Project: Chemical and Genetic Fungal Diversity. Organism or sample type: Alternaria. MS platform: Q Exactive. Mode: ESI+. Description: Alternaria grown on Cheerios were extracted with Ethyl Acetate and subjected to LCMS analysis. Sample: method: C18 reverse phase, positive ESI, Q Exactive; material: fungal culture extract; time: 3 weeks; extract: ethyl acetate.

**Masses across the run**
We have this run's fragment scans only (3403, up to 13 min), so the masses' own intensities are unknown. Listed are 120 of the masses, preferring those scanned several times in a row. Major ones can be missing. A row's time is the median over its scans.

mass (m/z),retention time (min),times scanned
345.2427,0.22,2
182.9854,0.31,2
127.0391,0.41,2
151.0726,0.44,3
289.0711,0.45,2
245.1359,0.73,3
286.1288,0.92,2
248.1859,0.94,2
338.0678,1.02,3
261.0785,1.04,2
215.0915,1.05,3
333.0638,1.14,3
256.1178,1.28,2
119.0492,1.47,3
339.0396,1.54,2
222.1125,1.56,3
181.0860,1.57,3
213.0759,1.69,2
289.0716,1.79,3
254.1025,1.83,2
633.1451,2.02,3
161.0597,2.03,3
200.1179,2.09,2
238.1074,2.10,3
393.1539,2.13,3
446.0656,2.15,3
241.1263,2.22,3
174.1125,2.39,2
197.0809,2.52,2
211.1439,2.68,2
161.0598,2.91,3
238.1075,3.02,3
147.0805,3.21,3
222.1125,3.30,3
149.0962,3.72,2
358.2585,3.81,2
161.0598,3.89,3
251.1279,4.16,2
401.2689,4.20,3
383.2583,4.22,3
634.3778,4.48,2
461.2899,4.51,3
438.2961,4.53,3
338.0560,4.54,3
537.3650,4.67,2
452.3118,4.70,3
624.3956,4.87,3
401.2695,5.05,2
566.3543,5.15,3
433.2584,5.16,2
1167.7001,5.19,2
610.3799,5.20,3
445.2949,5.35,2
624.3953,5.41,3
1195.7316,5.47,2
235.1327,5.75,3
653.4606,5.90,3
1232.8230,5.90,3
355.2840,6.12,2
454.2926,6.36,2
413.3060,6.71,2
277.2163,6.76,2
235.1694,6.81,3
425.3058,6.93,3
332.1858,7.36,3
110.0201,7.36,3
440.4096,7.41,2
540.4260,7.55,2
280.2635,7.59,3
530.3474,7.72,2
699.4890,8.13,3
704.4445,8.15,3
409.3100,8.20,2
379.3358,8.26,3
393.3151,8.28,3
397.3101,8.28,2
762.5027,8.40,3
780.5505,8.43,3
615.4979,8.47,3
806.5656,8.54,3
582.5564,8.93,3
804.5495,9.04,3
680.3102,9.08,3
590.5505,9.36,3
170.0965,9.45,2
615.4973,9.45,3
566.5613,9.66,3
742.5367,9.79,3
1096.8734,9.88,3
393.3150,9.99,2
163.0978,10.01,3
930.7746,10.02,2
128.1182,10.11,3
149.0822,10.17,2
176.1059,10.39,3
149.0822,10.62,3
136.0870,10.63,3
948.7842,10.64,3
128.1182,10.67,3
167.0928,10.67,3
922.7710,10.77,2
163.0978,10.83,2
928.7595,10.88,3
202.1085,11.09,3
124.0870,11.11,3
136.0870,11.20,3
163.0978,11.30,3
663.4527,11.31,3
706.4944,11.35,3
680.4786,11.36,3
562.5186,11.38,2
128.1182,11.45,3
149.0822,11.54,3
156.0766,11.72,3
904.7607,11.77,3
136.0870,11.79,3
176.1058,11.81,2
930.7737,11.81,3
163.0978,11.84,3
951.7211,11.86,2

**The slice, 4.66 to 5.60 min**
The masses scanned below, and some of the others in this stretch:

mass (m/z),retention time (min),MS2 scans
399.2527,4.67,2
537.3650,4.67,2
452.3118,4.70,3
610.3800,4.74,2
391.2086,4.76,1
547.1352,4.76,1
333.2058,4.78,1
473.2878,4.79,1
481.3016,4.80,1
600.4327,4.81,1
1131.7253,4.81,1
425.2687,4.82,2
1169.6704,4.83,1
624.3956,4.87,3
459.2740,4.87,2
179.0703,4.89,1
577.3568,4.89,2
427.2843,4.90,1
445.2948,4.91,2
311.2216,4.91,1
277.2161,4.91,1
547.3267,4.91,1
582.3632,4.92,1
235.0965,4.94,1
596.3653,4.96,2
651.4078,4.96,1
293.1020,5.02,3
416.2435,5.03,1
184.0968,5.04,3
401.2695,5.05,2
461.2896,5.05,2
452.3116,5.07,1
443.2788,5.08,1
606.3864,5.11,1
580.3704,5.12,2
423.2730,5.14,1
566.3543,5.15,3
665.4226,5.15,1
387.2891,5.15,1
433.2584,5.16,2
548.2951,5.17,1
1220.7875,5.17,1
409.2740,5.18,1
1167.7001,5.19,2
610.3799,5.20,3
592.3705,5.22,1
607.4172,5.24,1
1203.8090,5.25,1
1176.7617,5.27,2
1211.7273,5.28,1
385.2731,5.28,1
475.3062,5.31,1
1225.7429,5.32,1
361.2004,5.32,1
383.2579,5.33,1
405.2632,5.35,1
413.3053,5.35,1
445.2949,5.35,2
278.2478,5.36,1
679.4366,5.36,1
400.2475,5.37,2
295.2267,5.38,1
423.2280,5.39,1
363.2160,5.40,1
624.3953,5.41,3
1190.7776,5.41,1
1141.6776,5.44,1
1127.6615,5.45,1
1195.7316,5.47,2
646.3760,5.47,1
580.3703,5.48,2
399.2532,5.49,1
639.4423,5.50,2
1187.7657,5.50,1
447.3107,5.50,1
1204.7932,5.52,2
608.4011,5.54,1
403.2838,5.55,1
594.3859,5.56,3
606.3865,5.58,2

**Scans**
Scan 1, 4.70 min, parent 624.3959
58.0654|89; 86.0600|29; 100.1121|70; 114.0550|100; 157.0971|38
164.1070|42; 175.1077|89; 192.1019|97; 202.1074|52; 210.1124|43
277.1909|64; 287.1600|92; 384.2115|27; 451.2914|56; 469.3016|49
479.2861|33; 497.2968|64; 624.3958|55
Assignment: Ion C31H54N5O8+, likely [M+H]+ of C31H53N5O8; structure open.
Peaks:
- 58.0654 C3H8N+
- 86.0600 C4H8NO+
- 100.1121 C6H14N+
- 114.0550 C5H8NO2+
- 157.0971 C7H13N2O2+
- 164.1070 C10H14NO+
- 175.1077 C7H15N2O3+
- 192.1019 C11H14NO2+
- 202.1074 C9H16NO4+
- 210.1124 C11H16NO3+
- 277.1909 C16H25N2O2+
- 287.1600 C13H23N2O5+
- 384.2115 C18H30N3O6+
- 451.2914 C23H39N4O5+
- 469.3016 C23H41N4O6+
- 479.2861 C24H39N4O6+
- 497.2968 C24H41N4O7+
- 624.3958 C31H54N5O8+ (precursor)
Ranked candidates for C31H53N5O8 [M+H]+:
- CCC(C)C1NC(=O)C2CCCN2C(=O)C(CC(C)(C)O)OC(=O)CCNC(=O)C(C)N(C)C(=O)C(C(C)CC)N(C)C1=O, p=0.43
- none of these, p=0.57

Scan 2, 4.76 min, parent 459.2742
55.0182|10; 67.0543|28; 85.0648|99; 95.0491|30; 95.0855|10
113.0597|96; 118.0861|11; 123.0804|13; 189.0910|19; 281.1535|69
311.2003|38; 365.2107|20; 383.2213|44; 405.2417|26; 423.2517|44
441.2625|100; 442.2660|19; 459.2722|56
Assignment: Composition C27H39O6+; not identified further.
Peaks:
- 55.0182 C3H3O+
- 67.0543 C5H7+
- 85.0648 C5H9O+
- 95.0491 C6H7O+
- 95.0855 C7H11+
- 113.0597 C6H9O2+
- 123.0804 C8H11O+
- 189.0910 C12H13O2+
- 281.1535 C19H21O2+
- 311.2003 C21H27O2+
- 365.2107 C24H29O3+
- 383.2213 C24H31O4+
- 405.2417 C27H33O3+
- 423.2517 C27H35O4+
- 441.2625 C27H37O5+
- 459.2722 C27H39O6+ (precursor)

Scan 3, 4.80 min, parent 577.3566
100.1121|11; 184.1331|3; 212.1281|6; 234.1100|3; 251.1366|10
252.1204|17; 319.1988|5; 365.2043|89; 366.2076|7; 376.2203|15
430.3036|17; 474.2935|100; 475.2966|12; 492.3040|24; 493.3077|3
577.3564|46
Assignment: Ion C28H50N4NaO7+, likely [M+Na]+ of C28H50N4O7; structure open.
Peaks:
- 100.1121 C6H14N+
- 212.1281 C11H18NO3+
- 251.1366 C11H20N2NaO3+
- 252.1204 C11H19NNaO4+
- 376.2203 C18H31N3NaO4+
- 430.3036 C23H41N3NaO3+
- 474.2935 C24H41N3NaO5+
- 492.3040 C24H43N3NaO6+
- 577.3564 C28H50N4NaO7+ (precursor)

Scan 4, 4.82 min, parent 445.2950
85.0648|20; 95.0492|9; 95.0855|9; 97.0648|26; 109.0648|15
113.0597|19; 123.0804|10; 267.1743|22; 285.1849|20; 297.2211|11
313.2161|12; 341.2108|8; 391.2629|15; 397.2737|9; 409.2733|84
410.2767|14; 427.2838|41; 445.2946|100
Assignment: Composition C27H41O5+; not identified further.
Peaks:
- 85.0648 C5H9O+
- 95.0492 C6H7O+
- 95.0855 C7H11+
- 97.0648 C6H9O+
- 109.0648 C7H9O+
- 113.0597 C6H9O2+
- 123.0804 C8H11O+
- 267.1743 C19H23O+
- 285.1849 C19H25O2+
- 297.2211 C21H29O+
- 313.2161 C21H29O2+
- 341.2108 C22H29O3+
- 391.2629 C27H35O2+
- 397.2737 C26H37O3+
- 409.2733 C27H37O3+
- 427.2838 C27H39O4+
- 445.2946 C27H41O5+ (precursor)

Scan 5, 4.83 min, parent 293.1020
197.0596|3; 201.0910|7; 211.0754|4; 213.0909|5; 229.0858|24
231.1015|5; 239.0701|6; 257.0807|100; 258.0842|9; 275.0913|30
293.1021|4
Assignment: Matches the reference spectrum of Altenuene. Formula C15H16O6, ion [M+H]+, structure COc1cc(O)c2c(c1)C1=CC(O)C(O)CC1(C)OC2=O.
Peaks:
- 197.0596 C13H9O2+
- 201.0910 C13H13O2+
- 211.0754 C14H11O2+
- 213.0909 C14H13O2+
- 229.0858 C14H13O3+
- 231.1015 C14H15O3+
- 239.0701 C15H11O3+
- 257.0807 C15H13O4+
- 275.0913 C15H15O5+
- 293.1021 C15H17O6+ (precursor)

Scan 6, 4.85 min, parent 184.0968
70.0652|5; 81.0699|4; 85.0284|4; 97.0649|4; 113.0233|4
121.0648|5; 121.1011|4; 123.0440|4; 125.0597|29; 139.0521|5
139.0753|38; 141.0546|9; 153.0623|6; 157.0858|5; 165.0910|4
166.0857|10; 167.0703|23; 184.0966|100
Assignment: Composition C9H14NO3+; not identified further.
Peaks:
- 70.0652 C4H8N+
- 81.0699 C6H9+
- 85.0284 C4H5O2+
- 97.0649 C6H9O+
- 113.0233 C5H5O3+
- 121.0648 C8H9O+
- 123.0440 C7H7O2+
- 125.0597 C7H9O2+
- 139.0753 C8H11O2+
- 141.0546 C7H9O3+
- 157.0858 C8H13O3+
- 166.0857 C9H12NO2+
- 167.0703 C9H11O3+
- 184.0966 C9H14NO3+ (precursor)

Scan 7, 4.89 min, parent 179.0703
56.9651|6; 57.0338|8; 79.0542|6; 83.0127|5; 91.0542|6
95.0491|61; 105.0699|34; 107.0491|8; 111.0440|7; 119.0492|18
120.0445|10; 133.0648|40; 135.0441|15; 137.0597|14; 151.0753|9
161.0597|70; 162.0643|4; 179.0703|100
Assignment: Ion C10H11O3+, likely [M+H]+ of C10H10O3; structure open.
Peaks:
- 57.0338 C3H5O+
- 79.0542 C6H7+
- 83.0127 C4H3O2+
- 91.0542 C7H7+
- 95.0491 C6H7O+
- 105.0699 C8H9+
- 107.0491 C7H7O+
- 111.0440 C6H7O2+
- 119.0492 C8H7O+
- 133.0648 C9H9O+
- 135.0441 C8H7O2+
- 137.0597 C8H9O2+
- 151.0753 C9H11O2+
- 161.0597 C10H9O2+
- 179.0703 C10H11O3+ (precursor)

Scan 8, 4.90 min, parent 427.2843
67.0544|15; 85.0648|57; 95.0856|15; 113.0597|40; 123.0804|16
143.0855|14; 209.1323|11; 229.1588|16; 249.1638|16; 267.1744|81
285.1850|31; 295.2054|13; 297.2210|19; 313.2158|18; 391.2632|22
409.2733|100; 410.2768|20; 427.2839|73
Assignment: Composition C27H39O4+; not identified further. Class: Steroids and steroid derivatives.
Peaks:
- 67.0544 C5H7+
- 85.0648 C5H9O+
- 95.0856 C7H11+
- 113.0597 C6H9O2+
- 123.0804 C8H11O+
- 143.0855 C11H11+
- 209.1323 C16H17+
- 229.1588 C16H21O+
- 249.1638 C19H21+
- 267.1744 C19H23O+
- 285.1850 C19H25O2+
- 295.2054 C21H27O+
- 297.2210 C21H29O+
- 313.2158 C21H29O2+
- 391.2632 C27H35O2+
- 409.2733 C27H37O3+
- 427.2839 C27H39O4+ (precursor)

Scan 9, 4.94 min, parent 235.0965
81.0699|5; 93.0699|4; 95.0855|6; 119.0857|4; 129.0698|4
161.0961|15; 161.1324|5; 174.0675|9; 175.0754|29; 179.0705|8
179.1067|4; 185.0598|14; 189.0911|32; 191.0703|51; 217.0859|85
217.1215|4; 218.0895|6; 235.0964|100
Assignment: Ion C13H15O4+, likely [M+H]+ of C13H14O4; structure open.
Peaks:
- 81.0699 C6H9+
- 93.0699 C7H9+
- 95.0855 C7H11+
- 119.0857 C9H11+
- 129.0698 C10H9+
- 161.0961 C11H13O+
- 174.0675 C11H10O2+•
- 175.0754 C11H11O2+
- 179.0705 C10H11O3+
- 179.1067 C11H15O2+
- 185.0598 C12H9O2+
- 189.0911 C12H13O2+
- 191.0703 C11H11O3+
- 217.0859 C13H13O3+
- 235.0964 C13H15O4+ (precursor)

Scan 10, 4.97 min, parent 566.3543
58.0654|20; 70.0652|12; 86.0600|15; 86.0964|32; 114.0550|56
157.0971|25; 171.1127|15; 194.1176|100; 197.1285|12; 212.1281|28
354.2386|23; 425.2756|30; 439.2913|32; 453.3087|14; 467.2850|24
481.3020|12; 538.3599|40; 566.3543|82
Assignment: Composition C28H48N5O7+; not identified further.
Peaks:
- 58.0654 C3H8N+
- 70.0652 C4H8N+
- 86.0600 C4H8NO+
- 86.0964 C5H12N+
- 114.0550 C5H8NO2+
- 157.0971 C7H13N2O2+
- 171.1127 C8H15N2O2+
- 194.1176 C11H16NO2+
- 197.1285 C10H17N2O2+
- 212.1281 C11H18NO3+
- 354.2386 C18H32N3O4+
- 425.2756 C21H37N4O5+
- 439.2913 C22H39N4O5+
- 467.2850 C23H39N4O6+
- 481.3020 C24H41N4O6+
- 538.3599 C27H48N5O6+
- 566.3543 C28H48N5O7+ (precursor)

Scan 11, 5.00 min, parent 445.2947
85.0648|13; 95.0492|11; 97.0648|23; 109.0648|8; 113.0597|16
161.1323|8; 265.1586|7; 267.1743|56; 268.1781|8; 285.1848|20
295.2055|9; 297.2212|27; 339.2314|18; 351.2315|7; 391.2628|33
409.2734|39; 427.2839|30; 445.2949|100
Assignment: Composition C27H41O5+; not identified further.
Peaks:
- 85.0648 C5H9O+
- 95.0492 C6H7O+
- 97.0648 C6H9O+
- 109.0648 C7H9O+
- 113.0597 C6H9O2+
- 161.1323 C12H17+
- 267.1743 C19H23O+
- 285.1848 C19H25O2+
- 295.2055 C21H27O+
- 297.2212 C21H29O+
- 339.2314 C23H31O2+
- 351.2315 C24H31O2+
- 391.2628 C27H35O2+
- 409.2734 C27H37O3+
- 427.2839 C27H39O4+
- 445.2949 C27H41O5+ (precursor)

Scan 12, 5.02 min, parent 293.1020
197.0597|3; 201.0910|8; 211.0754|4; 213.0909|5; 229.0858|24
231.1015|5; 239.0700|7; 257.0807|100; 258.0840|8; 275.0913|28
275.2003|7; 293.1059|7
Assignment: [M+H]+ of C15H16O6. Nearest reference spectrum Altenuene, COc1cc(O)c2c(c1)C1=CC(O)C(O)CC1(C)OC2=O; the fit is partial, so an isomer is as likely.
Peaks:
- 197.0597 C13H9O2+
- 201.0910 C13H13O2+
- 211.0754 C14H11O2+
- 213.0909 C14H13O2+
- 229.0858 C14H13O3+
- 231.1015 C14H15O3+
- 239.0700 C15H11O3+
- 257.0807 C15H13O4+
- 275.0913 C15H15O5+

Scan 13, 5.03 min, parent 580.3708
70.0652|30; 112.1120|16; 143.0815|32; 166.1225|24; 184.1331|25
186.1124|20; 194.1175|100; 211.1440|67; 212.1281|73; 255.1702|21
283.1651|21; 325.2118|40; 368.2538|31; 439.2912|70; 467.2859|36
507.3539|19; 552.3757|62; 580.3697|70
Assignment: Composition C29H50N5O7+; not identified further. Class: Peptidomimetics.
Peaks:
- 70.0652 C4H8N+
- 112.1120 C7H14N+
- 143.0815 C6H11N2O2+
- 166.1225 C10H16NO+
- 184.1331 C10H18NO2+
- 186.1124 C9H16NO3+
- 194.1175 C11H16NO2+
- 211.1440 C11H19N2O2+
- 212.1281 C11H18NO3+
- 255.1702 C13H23N2O3+
- 283.1651 C14H23N2O4+
- 325.2118 C17H29N2O4+
- 368.2538 C19H34N3O4+
- 439.2912 C22H39N4O5+
- 467.2859 C23H39N4O6+
- 507.3539 C27H47N4O5+
- 552.3757 C28H50N5O6+
- 580.3697 C29H50N5O7+ (precursor)

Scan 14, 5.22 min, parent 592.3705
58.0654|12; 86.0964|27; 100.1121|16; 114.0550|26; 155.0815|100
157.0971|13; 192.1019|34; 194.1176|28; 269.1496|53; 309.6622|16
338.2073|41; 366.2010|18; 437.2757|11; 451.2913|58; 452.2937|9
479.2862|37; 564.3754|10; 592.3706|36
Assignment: Composition C30H50N5O7+; not identified further.
Peaks:
- 58.0654 C3H8N+
- 86.0964 C5H12N+
- 100.1121 C6H14N+
- 114.0550 C5H8NO2+
- 155.0815 C7H11N2O2+
- 157.0971 C7H13N2O2+
- 192.1019 C11H14NO2+
- 194.1176 C11H16NO2+
- 269.1496 C13H21N2O4+
- 338.2073 C17H28N3O4+
- 366.2010 C18H28N3O5+
- 437.2757 C22H37N4O5+
- 451.2913 C23H39N4O5+
- 479.2862 C24H39N4O6+
- 564.3754 C29H50N5O6+
- 592.3706 C30H50N5O7+ (precursor)

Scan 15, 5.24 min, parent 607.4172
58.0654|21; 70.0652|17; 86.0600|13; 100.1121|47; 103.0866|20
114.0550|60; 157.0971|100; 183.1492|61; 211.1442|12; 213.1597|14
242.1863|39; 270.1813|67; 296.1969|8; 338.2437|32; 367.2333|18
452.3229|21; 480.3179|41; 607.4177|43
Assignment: Ion C31H55N6O6+, likely [M+H]+ of C31H54N6O6; structure open.
Peaks:
- 58.0654 C3H8N+
- 70.0652 C4H8N+
- 86.0600 C4H8NO+
- 100.1121 C6H14N+
- 103.0866 C4H11N2O+
- 114.0550 C5H8NO2+
- 157.0971 C7H13N2O2+
- 183.1492 C10H19N2O+
- 211.1442 C11H19N2O2+
- 213.1597 C11H21N2O2+
- 242.1863 C12H24N3O2+
- 270.1813 C13H24N3O3+
- 296.1969 C15H26N3O3+
- 338.2437 C18H32N3O3+
- 367.2333 C18H31N4O4+
- 452.3229 C23H42N5O4+
- 480.3179 C24H42N5O5+
- 607.4177 C31H55N6O6+ (precursor)

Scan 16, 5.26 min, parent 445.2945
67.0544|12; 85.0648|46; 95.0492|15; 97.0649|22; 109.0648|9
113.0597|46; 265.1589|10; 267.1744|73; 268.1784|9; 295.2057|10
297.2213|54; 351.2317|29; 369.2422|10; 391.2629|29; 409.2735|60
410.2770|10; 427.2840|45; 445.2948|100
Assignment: Composition C27H41O5+; not identified further.
Peaks:
- 67.0544 C5H7+
- 85.0648 C5H9O+
- 95.0492 C6H7O+
- 97.0649 C6H9O+
- 109.0648 C7H9O+
- 113.0597 C6H9O2+
- 267.1744 C19H23O+
- 295.2057 C21H27O+
- 297.2213 C21H29O+
- 351.2317 C24H31O2+
- 369.2422 C24H33O3+
- 391.2629 C27H35O2+
- 409.2735 C27H37O3+
- 427.2840 C27H39O4+
- 445.2948 C27H41O5+ (precursor)

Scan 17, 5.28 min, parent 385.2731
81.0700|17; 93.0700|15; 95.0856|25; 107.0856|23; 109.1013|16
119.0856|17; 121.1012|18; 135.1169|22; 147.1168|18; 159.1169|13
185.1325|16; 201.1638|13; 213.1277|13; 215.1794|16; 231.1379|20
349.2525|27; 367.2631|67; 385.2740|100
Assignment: Composition C25H37O3+; not identified further.
Peaks:
- 81.0700 C6H9+
- 93.0700 C7H9+
- 95.0856 C7H11+
- 107.0856 C8H11+
- 109.1013 C8H13+
- 119.0856 C9H11+
- 121.1012 C9H13+
- 135.1169 C10H15+
- 147.1168 C11H15+
- 159.1169 C12H15+
- 185.1325 C14H17+
- 201.1638 C15H21+
- 213.1277 C15H17O+
- 215.1794 C16H23+
- 231.1379 C15H19O2+
- 349.2525 C25H33O+
- 367.2631 C25H35O2+
- 385.2740 C25H37O3+ (precursor)

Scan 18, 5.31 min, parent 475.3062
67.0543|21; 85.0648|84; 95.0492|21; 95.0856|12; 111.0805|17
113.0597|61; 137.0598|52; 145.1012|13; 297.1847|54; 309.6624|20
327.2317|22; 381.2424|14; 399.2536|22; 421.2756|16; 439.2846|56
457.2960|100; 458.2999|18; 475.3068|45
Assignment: Composition C28H43O6+; not identified further.
Peaks:
- 67.0543 C5H7+
- 85.0648 C5H9O+
- 95.0492 C6H7O+
- 95.0856 C7H11+
- 111.0805 C7H11O+
- 113.0597 C6H9O2+
- 137.0598 C8H9O2+
- 145.1012 C11H13+
- 297.1847 C20H25O2+
- 327.2317 C22H31O2+
- 381.2424 C25H33O3+
- 399.2536 C25H35O4+
- 439.2846 C28H39O4+
- 457.2960 C28H41O5+
- 475.3068 C28H43O6+ (precursor)

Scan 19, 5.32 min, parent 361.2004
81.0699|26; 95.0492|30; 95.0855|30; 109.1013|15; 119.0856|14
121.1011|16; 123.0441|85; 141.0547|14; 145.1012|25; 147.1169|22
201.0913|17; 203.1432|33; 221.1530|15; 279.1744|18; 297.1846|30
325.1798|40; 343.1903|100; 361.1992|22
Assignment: Composition C21H29O5+; not identified further.
Peaks:
- 81.0699 C6H9+
- 95.0492 C6H7O+
- 95.0855 C7H11+
- 109.1013 C8H13+
- 119.0856 C9H11+
- 121.1011 C9H13+
- 123.0441 C7H7O2+
- 141.0547 C7H9O3+
- 145.1012 C11H13+
- 147.1169 C11H15+
- 201.0913 C13H13O2+
- 203.1432 C14H19O+
- 221.1530 C14H21O2+
- 279.1744 C20H23O+
- 297.1846 C20H25O2+
- 325.1798 C21H25O3+
- 343.1903 C21H27O4+
- 361.1992 C21H29O5+ (precursor)

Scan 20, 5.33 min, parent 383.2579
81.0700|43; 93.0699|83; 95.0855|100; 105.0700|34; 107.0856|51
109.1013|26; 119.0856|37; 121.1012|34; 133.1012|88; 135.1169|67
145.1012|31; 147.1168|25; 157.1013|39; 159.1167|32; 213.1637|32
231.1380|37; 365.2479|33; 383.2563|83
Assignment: Composition C25H35O3+; not identified further.
Peaks:
- 81.0700 C6H9+
- 93.0699 C7H9+
- 95.0855 C7H11+
- 105.0700 C8H9+
- 107.0856 C8H11+
- 109.1013 C8H13+
- 119.0856 C9H11+
- 121.1012 C9H13+
- 133.1012 C10H13+
- 135.1169 C10H15+
- 145.1012 C11H13+
- 147.1168 C11H15+
- 157.1013 C12H13+
- 159.1167 C12H15+
- 213.1637 C16H21+
- 231.1380 C15H19O2+
- 365.2479 C25H33O2+
- 383.2563 C25H35O3+ (precursor)

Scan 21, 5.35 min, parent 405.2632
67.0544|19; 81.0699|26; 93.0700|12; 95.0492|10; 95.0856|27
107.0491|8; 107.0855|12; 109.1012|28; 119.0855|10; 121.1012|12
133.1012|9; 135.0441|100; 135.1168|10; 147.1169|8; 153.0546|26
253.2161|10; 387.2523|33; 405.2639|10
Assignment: Composition C24H37O5+; not identified further. Another ion of the same compound would help confirm this.
Peaks:
- 67.0544 C5H7+
- 81.0699 C6H9+
- 93.0700 C7H9+
- 95.0492 C6H7O+
- 95.0856 C7H11+
- 107.0491 C7H7O+
- 107.0855 C8H11+
- 109.1012 C8H13+
- 119.0855 C9H11+
- 121.1012 C9H13+
- 133.1012 C10H13+
- 135.0441 C8H7O2+
- 135.1168 C10H15+
- 147.1169 C11H15+
- 153.0546 C8H9O3+
- 253.2161 C16H29O2+
- 387.2523 C24H35O4+
- 405.2639 C24H37O5+ (precursor)

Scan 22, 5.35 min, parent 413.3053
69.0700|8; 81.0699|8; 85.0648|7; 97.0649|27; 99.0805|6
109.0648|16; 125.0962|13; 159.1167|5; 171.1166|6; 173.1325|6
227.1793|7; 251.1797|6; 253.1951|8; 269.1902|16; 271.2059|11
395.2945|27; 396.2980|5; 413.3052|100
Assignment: Composition C27H41O3+; not identified further.
Peaks:
- 69.0700 C5H9+
- 81.0699 C6H9+
- 85.0648 C5H9O+
- 97.0649 C6H9O+
- 99.0805 C6H11O+
- 109.0648 C7H9O+
- 125.0962 C8H13O+
- 159.1167 C12H15+
- 171.1166 C13H15+
- 173.1325 C13H17+
- 227.1793 C17H23+
- 251.1797 C19H23+
- 253.1951 C19H25+
- 269.1902 C19H25O+
- 271.2059 C19H27O+
- 395.2945 C27H39O2+
- 413.3052 C27H41O3+ (precursor)

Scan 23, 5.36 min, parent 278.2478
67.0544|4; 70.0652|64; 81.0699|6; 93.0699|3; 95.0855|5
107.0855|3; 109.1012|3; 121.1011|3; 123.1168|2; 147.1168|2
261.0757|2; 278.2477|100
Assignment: Ion C18H32NO+, likely [M+H]+ of C18H31NO; structure open.
Peaks:
- 67.0544 C5H7+
- 70.0652 C4H8N+
- 81.0699 C6H9+
- 93.0699 C7H9+
- 95.0855 C7H11+
- 107.0855 C8H11+
- 109.1012 C8H13+
- 278.2477 C18H32NO+ (precursor)

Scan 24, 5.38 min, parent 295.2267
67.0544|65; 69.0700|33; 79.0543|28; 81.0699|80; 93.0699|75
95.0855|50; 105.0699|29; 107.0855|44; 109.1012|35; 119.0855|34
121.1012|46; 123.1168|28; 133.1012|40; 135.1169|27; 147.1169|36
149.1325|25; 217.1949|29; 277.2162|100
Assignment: Composition C18H31O3+; not identified further.
Peaks:
- 67.0544 C5H7+
- 69.0700 C5H9+
- 79.0543 C6H7+
- 81.0699 C6H9+
- 93.0699 C7H9+
- 95.0855 C7H11+
- 105.0699 C8H9+
- 107.0855 C8H11+
- 109.1012 C8H13+
- 119.0855 C9H11+
- 121.1012 C9H13+
- 123.1168 C9H15+
- 133.1012 C10H13+
- 135.1169 C10H15+
- 147.1169 C11H15+
- 149.1325 C11H17+
- 217.1949 C16H25+
- 277.2162 C18H29O2+

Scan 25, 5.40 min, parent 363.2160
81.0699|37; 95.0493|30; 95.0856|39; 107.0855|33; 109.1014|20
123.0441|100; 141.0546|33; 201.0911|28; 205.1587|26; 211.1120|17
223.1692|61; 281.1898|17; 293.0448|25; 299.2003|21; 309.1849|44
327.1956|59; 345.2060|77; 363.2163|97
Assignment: Composition C21H31O5+; not identified further.
Peaks:
- 81.0699 C6H9+
- 95.0493 C6H7O+
- 95.0856 C7H11+
- 107.0855 C8H11+
- 109.1014 C8H13+
- 123.0441 C7H7O2+
- 141.0546 C7H9O3+
- 201.0911 C13H13O2+
- 205.1587 C14H21O+
- 223.1692 C14H23O2+
- 281.1898 C20H25O+
- 299.2003 C20H27O2+
- 309.1849 C21H25O2+
- 327.1956 C21H27O3+
- 345.2060 C21H29O4+
- 363.2163 C21H31O5+ (precursor)

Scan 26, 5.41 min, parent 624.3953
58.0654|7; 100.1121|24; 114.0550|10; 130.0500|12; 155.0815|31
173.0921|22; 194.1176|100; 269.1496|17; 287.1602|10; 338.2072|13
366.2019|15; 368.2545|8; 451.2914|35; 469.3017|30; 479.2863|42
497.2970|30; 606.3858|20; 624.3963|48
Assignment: Ion C31H54N5O8+, likely [M+H]+ of C31H53N5O8; structure open.
Peaks:
- 58.0654 C3H8N+
- 100.1121 C6H14N+
- 114.0550 C5H8NO2+
- 130.0500 C5H8NO3+
- 155.0815 C7H11N2O2+
- 173.0921 C7H13N2O3+
- 194.1176 C11H16NO2+
- 269.1496 C13H21N2O4+
- 287.1602 C13H23N2O5+
- 338.2072 C17H28N3O4+
- 366.2019 C18H28N3O5+
- 368.2545 C19H34N3O4+
- 451.2914 C23H39N4O5+
- 469.3017 C23H41N4O6+
- 479.2863 C24H39N4O6+
- 497.2970 C24H41N4O7+
- 606.3858 C31H52N5O7+
- 624.3963 C31H54N5O8+ (precursor)

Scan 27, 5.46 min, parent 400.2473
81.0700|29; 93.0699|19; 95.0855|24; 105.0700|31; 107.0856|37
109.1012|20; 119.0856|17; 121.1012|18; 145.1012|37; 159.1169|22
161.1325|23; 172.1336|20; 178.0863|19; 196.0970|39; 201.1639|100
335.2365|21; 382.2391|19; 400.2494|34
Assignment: Formula C24H33NO4, ion [M+H]+. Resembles Altersetin (CC=CC=CC1C=CC2CC(C)CCC2C1(C)C(O)=C1C(=O)C(C(C)O)N=C1O) but not peak for peak; possibly an isomer. The spectrum does not separate it from CC=CC=CC1C=CC2CC(C)CCC2C1(C)C(=O)c1c(O)[nH]c(C(C)O)c1O.
Peaks:
- 81.0700 C6H9+
- 93.0699 C7H9+
- 95.0855 C7H11+
- 105.0700 C8H9+
- 107.0856 C8H11+
- 109.1012 C8H13+
- 119.0856 C9H11+
- 121.1012 C9H13+
- 145.1012 C11H13+
- 159.1169 C12H15+
- 161.1325 C12H17+
- 178.0863 C10H12NO2+
- 196.0970 C10H14NO3+
- 201.1639 C15H21+
- 382.2391 C24H32NO3+
- 400.2494 C24H34NO4+ (precursor)

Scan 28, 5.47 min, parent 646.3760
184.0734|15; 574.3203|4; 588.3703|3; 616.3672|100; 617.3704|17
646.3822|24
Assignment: Elutes with scan 26, and the two masses fit one molecule, C31H53N5O8, as [M+H]+ there and [M+Na]+ here. The ion is then C31H53N5NaO8+.
Peaks:
- 574.3203 C27H45N5NaO7+
- 616.3672 C30H51N5NaO7+
- 646.3822 C31H53N5NaO8+ (precursor)

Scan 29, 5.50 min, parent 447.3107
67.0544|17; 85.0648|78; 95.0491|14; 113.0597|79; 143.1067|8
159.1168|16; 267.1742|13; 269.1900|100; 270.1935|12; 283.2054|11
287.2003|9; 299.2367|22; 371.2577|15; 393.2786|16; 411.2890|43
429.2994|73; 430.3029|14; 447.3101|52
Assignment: Composition C27H43O5+; not identified further.
Peaks:
- 67.0544 C5H7+
- 85.0648 C5H9O+
- 95.0491 C6H7O+
- 113.0597 C6H9O2+
- 143.1067 C8H15O2+
- 159.1168 C12H15+
- 269.1900 C19H25O+
- 283.2054 C20H27O+
- 287.2003 C19H27O2+
- 299.2367 C21H31O+
- 371.2577 C24H35O3+
- 393.2786 C27H37O2+
- 411.2890 C27H39O3+
- 429.2994 C27H41O4+
- 447.3101 C27H43O5+ (precursor)

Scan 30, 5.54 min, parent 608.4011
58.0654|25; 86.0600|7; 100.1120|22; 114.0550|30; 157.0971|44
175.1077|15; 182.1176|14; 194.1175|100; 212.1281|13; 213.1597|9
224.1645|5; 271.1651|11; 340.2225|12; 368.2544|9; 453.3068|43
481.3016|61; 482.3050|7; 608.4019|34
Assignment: Ion C31H54N5O7+, likely [M+H]+ of C31H53N5O7; structure open. Class: Peptidomimetics.
Peaks:
- 58.0654 C3H8N+
- 86.0600 C4H8NO+
- 100.1120 C6H14N+
- 114.0550 C5H8NO2+
- 157.0971 C7H13N2O2+
- 175.1077 C7H15N2O3+
- 182.1176 C10H16NO2+
- 194.1175 C11H16NO2+
- 212.1281 C11H18NO3+
- 213.1597 C11H21N2O2+
- 224.1645 C13H22NO2+
- 271.1651 C13H23N2O4+
- 340.2225 C17H30N3O4+
- 368.2544 C19H34N3O4+
- 453.3068 C23H41N4O5+
- 481.3016 C24H41N4O6+
- 608.4019 C31H54N5O7+ (precursor)
Ranked candidates for C31H53N5O7 [M+H]+:
- CCC(C)C1NC(=O)C2CCCN2C(=O)C(C(C)CC)OC(=O)CCNC(=O)C(C)N(C)C(=O)C(C(C)CC)N(C)C1=O, p=0.07
- CCC(C)C1N=C(O)C2CCCN2C(=O)C(CC(C)C)OC(=O)CCN=C(O)C(C)N(C)C(=O)C(C(C)CC)N(C)C1=O, p=0.06
- none of these, p=0.87

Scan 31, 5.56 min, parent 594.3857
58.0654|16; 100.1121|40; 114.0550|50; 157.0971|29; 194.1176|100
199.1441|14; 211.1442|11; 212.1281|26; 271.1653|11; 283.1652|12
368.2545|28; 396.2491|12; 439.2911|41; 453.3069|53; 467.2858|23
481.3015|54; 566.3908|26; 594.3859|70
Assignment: Composition C30H52N5O7+; not identified further. Class: Peptidomimetics.
Peaks:
- 58.0654 C3H8N+
- 100.1121 C6H14N+
- 114.0550 C5H8NO2+
- 157.0971 C7H13N2O2+
- 194.1176 C11H16NO2+
- 199.1441 C10H19N2O2+
- 211.1442 C11H19N2O2+
- 212.1281 C11H18NO3+
- 271.1653 C13H23N2O4+
- 283.1652 C14H23N2O4+
- 368.2545 C19H34N3O4+
- 396.2491 C20H34N3O5+
- 439.2911 C22H39N4O5+
- 453.3069 C23H41N4O5+
- 467.2858 C23H39N4O6+
- 481.3015 C24H41N4O6+
- 566.3908 C29H52N5O6+
- 594.3859 C30H52N5O7+ (precursor)

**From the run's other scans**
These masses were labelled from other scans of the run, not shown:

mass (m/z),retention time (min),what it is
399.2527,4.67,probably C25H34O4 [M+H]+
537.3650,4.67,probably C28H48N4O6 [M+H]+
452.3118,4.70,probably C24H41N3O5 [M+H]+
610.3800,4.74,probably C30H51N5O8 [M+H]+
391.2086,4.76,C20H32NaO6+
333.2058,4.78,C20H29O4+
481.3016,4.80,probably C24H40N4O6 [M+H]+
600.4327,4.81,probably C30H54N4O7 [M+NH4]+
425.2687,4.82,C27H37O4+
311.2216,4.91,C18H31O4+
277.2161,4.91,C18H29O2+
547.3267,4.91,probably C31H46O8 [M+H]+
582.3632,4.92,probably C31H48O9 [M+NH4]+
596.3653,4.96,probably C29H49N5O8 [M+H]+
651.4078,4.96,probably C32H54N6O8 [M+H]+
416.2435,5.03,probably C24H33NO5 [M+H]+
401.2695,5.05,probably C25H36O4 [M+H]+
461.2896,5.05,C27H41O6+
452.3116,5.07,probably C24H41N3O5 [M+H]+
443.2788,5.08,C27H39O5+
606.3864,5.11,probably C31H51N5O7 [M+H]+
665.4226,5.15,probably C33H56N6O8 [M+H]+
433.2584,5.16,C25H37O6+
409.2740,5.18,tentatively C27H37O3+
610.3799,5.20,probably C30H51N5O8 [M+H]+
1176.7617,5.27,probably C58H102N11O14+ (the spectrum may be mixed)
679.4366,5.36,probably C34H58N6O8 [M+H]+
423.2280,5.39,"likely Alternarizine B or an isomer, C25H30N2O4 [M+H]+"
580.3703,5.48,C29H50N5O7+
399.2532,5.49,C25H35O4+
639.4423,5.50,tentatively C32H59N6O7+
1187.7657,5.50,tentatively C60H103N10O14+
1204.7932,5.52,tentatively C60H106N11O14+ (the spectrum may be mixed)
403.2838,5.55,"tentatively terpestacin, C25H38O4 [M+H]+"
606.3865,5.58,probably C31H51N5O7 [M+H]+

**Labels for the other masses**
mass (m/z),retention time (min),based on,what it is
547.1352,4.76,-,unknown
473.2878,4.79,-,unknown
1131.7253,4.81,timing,probably [2M+Na]+ of the molecule that gives 577.3568 (C28H50N4O7)
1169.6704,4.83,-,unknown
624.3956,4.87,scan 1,probably C31H53N5O8 [M+H]+
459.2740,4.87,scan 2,C27H39O6+
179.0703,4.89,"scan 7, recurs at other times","probably C10H10O3 [M+H]+ (perhaps background, or a peak's tail)"
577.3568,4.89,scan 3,probably C28H50N4O7 [M+Na]+
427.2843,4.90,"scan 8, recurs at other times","C27H39O4+ (perhaps background, or a peak's tail)"
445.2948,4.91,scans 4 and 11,C27H41O5+
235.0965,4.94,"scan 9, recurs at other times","probably C13H14O4 [M+H]+ (perhaps background, or a peak's tail)"
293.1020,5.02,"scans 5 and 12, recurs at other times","putatively Altenuene, C15H16O6 [M+H]+ (perhaps background, or a peak's tail)"
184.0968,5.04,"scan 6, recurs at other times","C9H14NO3+ (perhaps background, or a peak's tail)"
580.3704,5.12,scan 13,C29H50N5O7+
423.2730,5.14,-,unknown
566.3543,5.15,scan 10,C28H48N5O7+
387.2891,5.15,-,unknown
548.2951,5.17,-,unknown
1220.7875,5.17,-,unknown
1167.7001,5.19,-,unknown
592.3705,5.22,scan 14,C30H50N5O7+
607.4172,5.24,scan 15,probably C31H54N6O6 [M+H]+
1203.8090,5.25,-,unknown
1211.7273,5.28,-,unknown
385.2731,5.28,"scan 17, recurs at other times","C25H37O3+ (perhaps background, or a peak's tail)"
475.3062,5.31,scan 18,C28H43O6+
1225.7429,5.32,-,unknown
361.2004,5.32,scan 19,C21H29O5+
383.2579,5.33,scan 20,C25H35O3+
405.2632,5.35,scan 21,probably C24H37O5+
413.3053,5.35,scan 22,C27H41O3+
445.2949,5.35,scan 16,C27H41O5+
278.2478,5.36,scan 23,probably C18H31NO [M+H]+
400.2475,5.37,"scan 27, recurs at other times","tentatively Altersetin or an isomer, C24H33NO4 [M+H]+ (perhaps background, or a peak's tail)"
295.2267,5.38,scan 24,C18H31O3+
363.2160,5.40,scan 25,C21H31O5+
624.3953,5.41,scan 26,probably C31H53N5O8 [M+H]+
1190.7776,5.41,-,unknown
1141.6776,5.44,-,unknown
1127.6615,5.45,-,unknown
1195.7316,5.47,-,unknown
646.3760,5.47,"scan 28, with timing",probably [M+Na]+ of the molecule that gives 624.3953 (C31H53N5O8)
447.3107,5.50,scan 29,C27H43O5+
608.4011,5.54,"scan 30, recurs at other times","probably C31H53N5O7 [M+H]+ (perhaps background, or a peak's tail)"
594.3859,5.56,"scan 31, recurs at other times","C30H52N5O7+ (perhaps background, or a peak's tail)"

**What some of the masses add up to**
- At 4.89 min, 2 masses probably come from one molecule, C28H50N4O7: 577.3568 [M+Na]+ and 1131.7253 [2M+Na]+.
- At 5.41 min, 2 masses probably come from one molecule, C31H53N5O8: 624.3953 [M+H]+ and 646.3760 [M+Na]+.